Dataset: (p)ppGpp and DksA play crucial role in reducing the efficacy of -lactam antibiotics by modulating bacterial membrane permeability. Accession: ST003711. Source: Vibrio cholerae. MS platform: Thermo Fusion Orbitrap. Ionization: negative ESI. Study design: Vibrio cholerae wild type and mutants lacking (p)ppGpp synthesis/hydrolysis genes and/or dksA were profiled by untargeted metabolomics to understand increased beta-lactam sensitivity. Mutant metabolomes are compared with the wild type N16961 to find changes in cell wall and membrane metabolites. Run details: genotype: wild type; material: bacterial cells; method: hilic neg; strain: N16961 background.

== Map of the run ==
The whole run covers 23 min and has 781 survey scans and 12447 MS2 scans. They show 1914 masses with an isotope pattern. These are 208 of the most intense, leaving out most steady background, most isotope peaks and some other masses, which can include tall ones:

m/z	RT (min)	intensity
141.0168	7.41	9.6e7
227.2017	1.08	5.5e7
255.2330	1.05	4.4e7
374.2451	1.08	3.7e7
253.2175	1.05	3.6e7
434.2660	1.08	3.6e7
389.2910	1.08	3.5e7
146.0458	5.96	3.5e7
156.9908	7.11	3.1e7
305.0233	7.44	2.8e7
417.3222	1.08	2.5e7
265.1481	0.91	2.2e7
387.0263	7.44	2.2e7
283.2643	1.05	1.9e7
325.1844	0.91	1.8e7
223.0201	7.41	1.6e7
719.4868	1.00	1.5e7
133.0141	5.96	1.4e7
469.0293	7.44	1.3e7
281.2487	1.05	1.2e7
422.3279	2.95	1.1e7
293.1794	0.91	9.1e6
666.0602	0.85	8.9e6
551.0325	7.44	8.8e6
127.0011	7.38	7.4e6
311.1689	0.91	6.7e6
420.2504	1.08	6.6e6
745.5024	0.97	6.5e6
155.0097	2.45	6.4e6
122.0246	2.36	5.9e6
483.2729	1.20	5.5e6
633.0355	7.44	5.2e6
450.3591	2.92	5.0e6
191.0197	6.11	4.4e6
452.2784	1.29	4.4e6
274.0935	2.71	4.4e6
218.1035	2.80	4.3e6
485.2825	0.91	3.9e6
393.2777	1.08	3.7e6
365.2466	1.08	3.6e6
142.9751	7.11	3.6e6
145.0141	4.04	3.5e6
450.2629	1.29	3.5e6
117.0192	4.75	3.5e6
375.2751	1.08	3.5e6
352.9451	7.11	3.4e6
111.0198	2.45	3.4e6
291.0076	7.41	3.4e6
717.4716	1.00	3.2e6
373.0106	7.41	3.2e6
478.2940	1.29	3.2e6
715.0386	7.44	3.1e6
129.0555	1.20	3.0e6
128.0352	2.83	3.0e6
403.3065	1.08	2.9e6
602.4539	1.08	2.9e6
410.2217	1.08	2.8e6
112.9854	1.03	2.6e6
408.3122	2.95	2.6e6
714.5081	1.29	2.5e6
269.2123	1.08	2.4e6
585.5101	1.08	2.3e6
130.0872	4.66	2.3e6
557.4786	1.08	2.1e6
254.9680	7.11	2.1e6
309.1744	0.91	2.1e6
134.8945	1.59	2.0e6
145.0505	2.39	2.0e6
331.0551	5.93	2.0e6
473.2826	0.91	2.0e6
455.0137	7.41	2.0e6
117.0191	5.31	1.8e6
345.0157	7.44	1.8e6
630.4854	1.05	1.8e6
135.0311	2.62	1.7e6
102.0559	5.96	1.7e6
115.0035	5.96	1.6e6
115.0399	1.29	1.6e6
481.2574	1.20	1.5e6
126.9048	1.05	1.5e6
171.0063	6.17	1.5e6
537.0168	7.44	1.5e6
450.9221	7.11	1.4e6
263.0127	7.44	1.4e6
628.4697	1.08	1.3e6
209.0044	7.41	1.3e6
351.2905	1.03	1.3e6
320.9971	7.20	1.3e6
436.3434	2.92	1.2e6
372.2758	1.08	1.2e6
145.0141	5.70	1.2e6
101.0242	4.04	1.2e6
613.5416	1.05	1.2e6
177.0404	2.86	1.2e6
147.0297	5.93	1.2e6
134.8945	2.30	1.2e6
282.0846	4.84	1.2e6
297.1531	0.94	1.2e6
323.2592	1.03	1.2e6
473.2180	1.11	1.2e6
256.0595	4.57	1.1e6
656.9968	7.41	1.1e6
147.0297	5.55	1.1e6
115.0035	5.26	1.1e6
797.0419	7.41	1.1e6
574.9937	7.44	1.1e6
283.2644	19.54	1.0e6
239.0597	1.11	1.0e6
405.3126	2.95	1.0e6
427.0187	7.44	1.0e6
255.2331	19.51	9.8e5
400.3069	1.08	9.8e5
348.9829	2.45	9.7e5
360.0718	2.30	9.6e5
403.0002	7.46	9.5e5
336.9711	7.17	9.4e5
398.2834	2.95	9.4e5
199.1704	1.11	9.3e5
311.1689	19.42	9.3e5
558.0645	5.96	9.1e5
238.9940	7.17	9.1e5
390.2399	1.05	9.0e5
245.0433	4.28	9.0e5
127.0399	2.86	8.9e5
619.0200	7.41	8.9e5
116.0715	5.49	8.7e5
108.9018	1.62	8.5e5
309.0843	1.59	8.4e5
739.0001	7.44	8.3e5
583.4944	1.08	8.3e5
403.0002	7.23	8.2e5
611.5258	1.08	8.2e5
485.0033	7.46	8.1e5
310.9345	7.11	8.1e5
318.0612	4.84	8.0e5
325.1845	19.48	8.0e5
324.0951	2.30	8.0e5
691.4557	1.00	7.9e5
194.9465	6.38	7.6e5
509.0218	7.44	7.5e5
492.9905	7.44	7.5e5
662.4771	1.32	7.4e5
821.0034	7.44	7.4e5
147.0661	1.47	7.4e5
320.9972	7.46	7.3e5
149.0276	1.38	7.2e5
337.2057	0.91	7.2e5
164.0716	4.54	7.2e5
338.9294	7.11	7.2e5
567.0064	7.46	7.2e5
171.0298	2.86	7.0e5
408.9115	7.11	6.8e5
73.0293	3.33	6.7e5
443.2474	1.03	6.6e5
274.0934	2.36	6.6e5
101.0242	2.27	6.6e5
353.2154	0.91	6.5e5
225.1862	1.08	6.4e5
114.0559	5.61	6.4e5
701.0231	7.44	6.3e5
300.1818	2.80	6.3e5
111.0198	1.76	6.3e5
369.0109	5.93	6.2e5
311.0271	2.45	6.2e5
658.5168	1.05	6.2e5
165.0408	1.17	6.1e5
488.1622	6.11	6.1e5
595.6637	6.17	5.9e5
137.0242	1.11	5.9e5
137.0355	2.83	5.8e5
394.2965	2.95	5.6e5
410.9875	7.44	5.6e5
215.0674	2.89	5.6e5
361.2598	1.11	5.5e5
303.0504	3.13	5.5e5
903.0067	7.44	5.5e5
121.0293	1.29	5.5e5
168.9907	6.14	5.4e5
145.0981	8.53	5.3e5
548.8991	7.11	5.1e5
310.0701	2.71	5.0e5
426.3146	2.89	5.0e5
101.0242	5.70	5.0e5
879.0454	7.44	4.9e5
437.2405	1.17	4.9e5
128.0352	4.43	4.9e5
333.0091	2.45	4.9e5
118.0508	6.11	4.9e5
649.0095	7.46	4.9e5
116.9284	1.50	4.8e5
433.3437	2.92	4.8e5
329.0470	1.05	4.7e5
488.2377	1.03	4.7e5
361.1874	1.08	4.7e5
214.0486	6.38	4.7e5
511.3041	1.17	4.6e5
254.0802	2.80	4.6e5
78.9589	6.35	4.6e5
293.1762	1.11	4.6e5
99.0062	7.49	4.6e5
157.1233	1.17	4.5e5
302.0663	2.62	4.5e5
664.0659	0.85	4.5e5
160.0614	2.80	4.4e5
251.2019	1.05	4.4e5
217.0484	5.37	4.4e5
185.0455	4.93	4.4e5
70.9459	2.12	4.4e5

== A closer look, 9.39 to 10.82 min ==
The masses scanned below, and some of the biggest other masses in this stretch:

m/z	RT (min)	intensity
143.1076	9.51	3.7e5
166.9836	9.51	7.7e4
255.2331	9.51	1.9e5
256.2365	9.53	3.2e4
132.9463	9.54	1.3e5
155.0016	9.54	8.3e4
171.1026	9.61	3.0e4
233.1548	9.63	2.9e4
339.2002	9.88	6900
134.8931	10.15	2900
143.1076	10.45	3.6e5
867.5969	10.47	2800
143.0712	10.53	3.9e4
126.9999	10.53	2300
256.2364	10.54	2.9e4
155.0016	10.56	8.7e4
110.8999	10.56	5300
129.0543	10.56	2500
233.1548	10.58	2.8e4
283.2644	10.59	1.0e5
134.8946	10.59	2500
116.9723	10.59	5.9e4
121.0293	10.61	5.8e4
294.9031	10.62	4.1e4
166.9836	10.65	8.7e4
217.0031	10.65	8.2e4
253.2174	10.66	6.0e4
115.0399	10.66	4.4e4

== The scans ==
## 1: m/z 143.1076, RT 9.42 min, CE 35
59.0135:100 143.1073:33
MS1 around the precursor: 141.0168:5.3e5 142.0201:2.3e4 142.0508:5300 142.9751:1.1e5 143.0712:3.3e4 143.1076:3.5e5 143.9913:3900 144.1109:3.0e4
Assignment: C8H15O2-; most likely C8H16O2 as [M-H]-. No structure assigned. Estimated probability 0.76.
Peak formulas, by exact mass: 59.0135 C2H3O2-; 143.1073 C8H15O2- precursor
Chance of each structure for C8H16O2 [M-H]-: Hexyl acetate, CCCCCCOC(C)=O (0.25); none of these (0.75)

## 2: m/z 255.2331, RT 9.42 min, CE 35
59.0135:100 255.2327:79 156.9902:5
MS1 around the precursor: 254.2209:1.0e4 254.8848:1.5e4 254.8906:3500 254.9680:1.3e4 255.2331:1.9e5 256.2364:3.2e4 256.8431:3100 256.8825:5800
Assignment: C16H31O2-; most likely C16H32O2 as [M-H]-. No structure assigned. Estimated probability 0.83.
Peak formulas, by exact mass: 59.0135 C2H3O2-; 255.2327 C16H31O2- precursor
Chance of each structure for C16H32O2 [M-H]-: Tetradecyl acetate, CCCCCCCCCCCCCCOC(C)=O (0.13); none of these (0.87)

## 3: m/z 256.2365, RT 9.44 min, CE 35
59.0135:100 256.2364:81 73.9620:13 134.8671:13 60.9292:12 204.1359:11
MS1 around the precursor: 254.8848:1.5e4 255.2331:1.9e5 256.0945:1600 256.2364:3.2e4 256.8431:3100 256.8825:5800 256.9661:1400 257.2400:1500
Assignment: C16H31O2-; most likely C16H32O2 as [M-H]-. No structure assigned. The selected precursor is its M+1 isotope peak. Estimated probability 0.77.

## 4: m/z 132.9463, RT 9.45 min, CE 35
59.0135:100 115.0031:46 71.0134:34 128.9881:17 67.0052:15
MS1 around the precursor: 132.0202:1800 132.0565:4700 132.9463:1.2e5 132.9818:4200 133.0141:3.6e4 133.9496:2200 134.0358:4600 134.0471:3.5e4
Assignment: No formula scored well. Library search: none.

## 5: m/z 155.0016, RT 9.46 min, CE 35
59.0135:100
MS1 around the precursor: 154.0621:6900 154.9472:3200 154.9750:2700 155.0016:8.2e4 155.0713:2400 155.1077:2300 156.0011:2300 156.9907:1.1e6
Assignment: Ion formula probably C3H7O5S-. The call may need more than this one scan. Estimated probability 0.79.
Peak formulas, by exact mass: 59.0135 C2H3O2-
Chance of each structure for C3H8O5S [M-H]-: LLQ, O=S(=O)(O)CC(O)CO (0.45); 2,2-dihydroxypropane-1-sulfonic acid, CC(O)(O)CS(=O)(=O)O (0.03); none of these (0.52)

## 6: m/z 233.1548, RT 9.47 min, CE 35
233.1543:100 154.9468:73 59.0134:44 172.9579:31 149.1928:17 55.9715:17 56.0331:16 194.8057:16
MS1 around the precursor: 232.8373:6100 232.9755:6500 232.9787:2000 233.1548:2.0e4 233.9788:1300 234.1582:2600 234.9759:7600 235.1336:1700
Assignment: Ion formula probably C15H21O2-. A better scan would help confirm this. Some main peaks are unassigned, so the spectrum may be mixed.

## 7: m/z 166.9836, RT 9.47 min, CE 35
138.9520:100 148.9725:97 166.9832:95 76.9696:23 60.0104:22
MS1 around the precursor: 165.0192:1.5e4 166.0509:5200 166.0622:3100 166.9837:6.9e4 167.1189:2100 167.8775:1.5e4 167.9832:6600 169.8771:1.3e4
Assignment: Likely inorganic or metal-containing ion. Estimated probability 0.65.

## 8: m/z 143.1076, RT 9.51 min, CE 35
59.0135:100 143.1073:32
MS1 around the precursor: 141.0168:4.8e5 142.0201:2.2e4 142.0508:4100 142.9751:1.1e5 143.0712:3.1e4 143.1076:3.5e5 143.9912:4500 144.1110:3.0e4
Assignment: C8H15O2-; most likely C8H16O2 as [M-H]-. No structure assigned. Estimated probability 0.85.
Peak formulas, by exact mass: 59.0135 C2H3O2-; 143.1073 C8H15O2- precursor
Chance of each structure for C8H16O2 [M-H]-: octanoate, CCCCCCCC(=O)O (0.27); Hexyl acetate, CCCCCCOC(C)=O (0.06); none of these (0.67)

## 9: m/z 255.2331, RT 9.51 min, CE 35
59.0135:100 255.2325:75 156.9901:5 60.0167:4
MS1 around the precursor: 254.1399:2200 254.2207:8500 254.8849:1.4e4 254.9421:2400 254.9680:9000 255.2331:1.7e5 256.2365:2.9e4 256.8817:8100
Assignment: Composition C16H31O2-; not identified further. A better scan would help confirm this. Estimated probability 0.98.
Peak formulas, by exact mass: 59.0135 C2H3O2-; 255.2325 C16H31O2- precursor
Chance of each structure for C16H32O2 [M-H]-: Tetradecyl acetate, CCCCCCCCCCCCCCOC(C)=O (0.22); tetradecan-2-yl acetate, CCCCCCCCCCCCC(C)OC(C)=O (0.05); tetradecan-6-yl acetate, CCCCCCCCC(CCCCC)OC(C)=O (0.03); tetradecan-7-yl acetate, CCCCCCCC(CCCCCC)OC(C)=O (0.03); none of these (0.67)

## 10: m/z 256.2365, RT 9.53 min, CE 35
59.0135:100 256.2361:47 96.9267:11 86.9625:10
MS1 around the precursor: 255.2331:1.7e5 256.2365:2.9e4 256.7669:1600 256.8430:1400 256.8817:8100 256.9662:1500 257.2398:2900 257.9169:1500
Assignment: C16H31O2-; most likely C16H32O2 as [M-H]-. No structure assigned. The selected precursor is its M+1 isotope peak. Estimated probability 0.74.

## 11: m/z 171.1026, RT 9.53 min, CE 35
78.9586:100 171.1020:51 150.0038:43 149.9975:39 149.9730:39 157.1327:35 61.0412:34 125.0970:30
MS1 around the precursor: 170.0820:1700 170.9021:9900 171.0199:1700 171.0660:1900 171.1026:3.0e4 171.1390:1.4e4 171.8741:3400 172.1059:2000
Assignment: Ion formula probably C9H15O3-. A better scan would help confirm this. Some main peaks are unassigned, so the spectrum may be mixed.

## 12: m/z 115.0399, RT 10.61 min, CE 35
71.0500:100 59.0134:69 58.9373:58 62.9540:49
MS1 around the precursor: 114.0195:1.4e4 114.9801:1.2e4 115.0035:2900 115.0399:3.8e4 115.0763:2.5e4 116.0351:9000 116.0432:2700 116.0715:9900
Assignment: Ion formula probably C5H7O3-. Estimated probability 0.89. The spectrum may be mixed.
Peak formulas, by exact mass: 59.0134 C2H3O2-; 71.0500 C4H7O-
Chance of each structure for C5H8O3 [M-H]-: 5-oxopentanoate, O=CCCCC(=O)O (0.25); 4-hydroxypent-2-enoic acid, CC(O)C=CC(=O)O (0.04); none of these (0.71)

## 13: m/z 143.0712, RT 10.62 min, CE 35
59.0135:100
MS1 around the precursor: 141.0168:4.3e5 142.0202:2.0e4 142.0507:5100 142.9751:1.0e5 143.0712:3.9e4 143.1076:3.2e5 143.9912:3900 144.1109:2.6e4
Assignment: C7H11O3-; most likely C7H12O3 as [M-H]-. No structure assigned. Estimated probability 0.70. The spectrum may be mixed.
Peak formulas, by exact mass: 59.0135 C2H3O2-

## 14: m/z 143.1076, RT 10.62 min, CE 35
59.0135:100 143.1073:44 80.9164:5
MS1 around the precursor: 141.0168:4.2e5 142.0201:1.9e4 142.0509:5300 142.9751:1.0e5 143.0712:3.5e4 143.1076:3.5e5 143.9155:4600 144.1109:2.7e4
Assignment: C8H15O2-; most likely C8H16O2 as [M-H]-. No structure assigned. Estimated probability 0.79.
Peak formulas, by exact mass: 59.0135 C2H3O2-; 143.1073 C8H15O2- precursor
Chance of each structure for C8H16O2 [M-H]-: octanoate, CCCCCCCC(=O)O (0.33); Hexyl acetate, CCCCCCOC(C)=O (0.04); none of these (0.63)

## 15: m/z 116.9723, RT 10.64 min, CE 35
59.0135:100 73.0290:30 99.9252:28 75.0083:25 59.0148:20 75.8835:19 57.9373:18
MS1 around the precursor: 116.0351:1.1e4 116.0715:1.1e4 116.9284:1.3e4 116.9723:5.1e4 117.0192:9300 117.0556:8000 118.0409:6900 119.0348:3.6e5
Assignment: No formula scored well. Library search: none.

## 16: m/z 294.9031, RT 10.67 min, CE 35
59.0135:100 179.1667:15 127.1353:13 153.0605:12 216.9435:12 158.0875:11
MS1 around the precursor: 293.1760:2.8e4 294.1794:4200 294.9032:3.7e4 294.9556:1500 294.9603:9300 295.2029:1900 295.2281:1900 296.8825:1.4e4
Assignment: Likely salt cluster ion: C4H6O8ClK2-. A better scan would help confirm this. Estimated probability 0.95.

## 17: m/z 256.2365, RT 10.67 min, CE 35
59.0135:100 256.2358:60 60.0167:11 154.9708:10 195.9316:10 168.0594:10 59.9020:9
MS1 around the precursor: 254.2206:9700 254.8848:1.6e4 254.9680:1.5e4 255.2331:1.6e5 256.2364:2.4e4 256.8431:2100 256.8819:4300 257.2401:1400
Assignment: Composition C16H31O2-; not identified further. The selected precursor is its M+1 isotope peak. Estimated probability 0.98.

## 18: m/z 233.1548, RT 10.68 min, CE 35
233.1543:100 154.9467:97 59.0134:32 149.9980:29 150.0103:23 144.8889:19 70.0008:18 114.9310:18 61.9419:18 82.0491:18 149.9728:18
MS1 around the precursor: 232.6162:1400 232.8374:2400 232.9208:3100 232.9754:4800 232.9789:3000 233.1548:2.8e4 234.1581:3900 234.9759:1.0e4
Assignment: Ion formula probably C15H21O2-. A better scan would help confirm this. Some main peaks are unassigned, so the spectrum may be mixed.

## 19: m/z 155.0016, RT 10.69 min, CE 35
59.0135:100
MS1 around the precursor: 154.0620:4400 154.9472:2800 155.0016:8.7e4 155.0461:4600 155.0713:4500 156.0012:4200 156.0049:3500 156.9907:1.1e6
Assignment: Ion formula probably C3H7O5S-. The call may need more than this one scan. Estimated probability 0.78.
Peak formulas, by exact mass: 59.0135 C2H3O2-
Chance of each structure for C3H8O5S [M-H]-: LLQ, O=S(=O)(O)CC(O)CO (0.45); 2,2-dihydroxypropane-1-sulfonic acid, CC(O)(O)CS(=O)(=O)O (0.03); none of these (0.52)

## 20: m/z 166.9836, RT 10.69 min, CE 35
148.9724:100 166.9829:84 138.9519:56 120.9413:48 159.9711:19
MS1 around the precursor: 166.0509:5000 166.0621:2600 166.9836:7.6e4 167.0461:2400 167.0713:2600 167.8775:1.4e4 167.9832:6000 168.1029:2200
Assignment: Likely inorganic or metal-containing ion. A better scan would help confirm this. Estimated probability 0.78.

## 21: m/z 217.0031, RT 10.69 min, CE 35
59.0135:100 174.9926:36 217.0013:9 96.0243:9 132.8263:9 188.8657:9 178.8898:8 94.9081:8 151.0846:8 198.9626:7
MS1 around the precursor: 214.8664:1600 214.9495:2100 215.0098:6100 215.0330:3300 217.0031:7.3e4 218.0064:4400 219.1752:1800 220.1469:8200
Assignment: Mass differences fit C2H2O to 174.9926. Formula candidates: C4H11O6P2-, score 0.09. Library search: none.

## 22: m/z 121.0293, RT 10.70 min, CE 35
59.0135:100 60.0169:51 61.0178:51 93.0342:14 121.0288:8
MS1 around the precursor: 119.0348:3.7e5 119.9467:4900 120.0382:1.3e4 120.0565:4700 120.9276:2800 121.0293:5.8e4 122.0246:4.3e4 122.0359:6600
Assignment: C7H5O2-; most likely C7H6O2 as [M-H]-. No structure assigned.

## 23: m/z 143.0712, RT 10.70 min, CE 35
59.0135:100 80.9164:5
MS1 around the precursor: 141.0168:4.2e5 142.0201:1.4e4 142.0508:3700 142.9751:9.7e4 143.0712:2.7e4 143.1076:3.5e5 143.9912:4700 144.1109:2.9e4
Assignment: C7H11O3-; most likely C7H12O3 as [M-H]-. No structure assigned. Estimated probability 0.70. The spectrum may be mixed.
Peak formulas, by exact mass: 59.0135 C2H3O2-

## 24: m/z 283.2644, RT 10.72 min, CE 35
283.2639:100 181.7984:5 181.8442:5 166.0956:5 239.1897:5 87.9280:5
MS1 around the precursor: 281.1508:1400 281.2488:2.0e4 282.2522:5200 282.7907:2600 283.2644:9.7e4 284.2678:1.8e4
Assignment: Ion formula probably C18H35O2-.

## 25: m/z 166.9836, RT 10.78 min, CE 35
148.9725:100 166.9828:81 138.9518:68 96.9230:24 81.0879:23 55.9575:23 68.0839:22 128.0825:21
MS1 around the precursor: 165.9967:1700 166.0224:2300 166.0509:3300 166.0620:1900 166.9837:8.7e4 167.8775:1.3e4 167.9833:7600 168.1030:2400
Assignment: Likely inorganic or metal-containing ion. Estimated probability 0.65.

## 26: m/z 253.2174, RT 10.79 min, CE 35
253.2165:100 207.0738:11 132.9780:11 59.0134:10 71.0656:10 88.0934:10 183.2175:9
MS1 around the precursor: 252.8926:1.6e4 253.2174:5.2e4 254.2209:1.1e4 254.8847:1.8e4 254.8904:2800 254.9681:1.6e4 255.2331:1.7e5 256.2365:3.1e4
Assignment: Ion formula probably C16H29O2-. A better scan would help confirm this.

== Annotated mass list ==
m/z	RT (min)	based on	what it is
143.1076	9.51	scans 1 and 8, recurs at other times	probably C8H16O2 [M-H]- (perhaps background, or a peak's tail)
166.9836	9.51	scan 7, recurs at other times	probably an inorganic or metal-containing ion (perhaps background, or a peak's tail)
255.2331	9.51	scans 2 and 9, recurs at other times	probably C16H32O2 [M-H]- (perhaps background, or a peak's tail)
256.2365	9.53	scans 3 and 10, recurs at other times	perhaps an isotope peak of C16H31O2- (perhaps background, or a peak's tail)
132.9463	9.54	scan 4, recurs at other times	unassigned (perhaps background, or a peak's tail)
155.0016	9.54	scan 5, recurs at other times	tentatively C3H7O5S- (perhaps background, or a peak's tail)
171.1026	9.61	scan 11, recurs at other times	tentatively C9H15O3- (the spectrum may be mixed) (perhaps background, or a peak's tail)
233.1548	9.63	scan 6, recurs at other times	tentatively C15H21O2- (the spectrum may be mixed) (perhaps background, or a peak's tail)
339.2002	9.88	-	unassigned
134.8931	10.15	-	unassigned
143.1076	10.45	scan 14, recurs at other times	probably C8H16O2 [M-H]- (perhaps background, or a peak's tail)
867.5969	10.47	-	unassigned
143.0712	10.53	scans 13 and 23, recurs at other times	probably C7H12O3 [M-H]- (the spectrum may be mixed) (perhaps background, or a peak's tail)
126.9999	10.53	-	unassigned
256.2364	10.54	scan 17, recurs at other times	perhaps an isotope peak of C16H31O2- (perhaps background, or a peak's tail)
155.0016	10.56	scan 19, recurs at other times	tentatively C3H7O5S- (perhaps background, or a peak's tail)
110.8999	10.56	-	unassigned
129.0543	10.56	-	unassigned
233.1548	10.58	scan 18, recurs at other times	tentatively C15H21O2- (the spectrum may be mixed) (perhaps background, or a peak's tail)
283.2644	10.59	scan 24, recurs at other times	tentatively C18H35O2- (perhaps background, or a peak's tail)
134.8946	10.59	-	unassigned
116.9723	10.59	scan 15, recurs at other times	unassigned (perhaps background, or a peak's tail)
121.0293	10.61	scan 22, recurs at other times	probably C7H6O2 [M-H]- (perhaps background, or a peak's tail)
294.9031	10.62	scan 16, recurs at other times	probably a salt cluster ion (perhaps background, or a peak's tail)
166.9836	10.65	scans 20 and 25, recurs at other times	probably an inorganic or metal-containing ion (perhaps background, or a peak's tail)
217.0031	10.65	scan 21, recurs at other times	unassigned (perhaps background, or a peak's tail)
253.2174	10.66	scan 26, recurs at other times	tentatively C16H29O2- (perhaps background, or a peak's tail)
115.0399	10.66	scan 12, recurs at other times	tentatively C5H7O3- (the spectrum may be mixed) (perhaps background, or a peak's tail)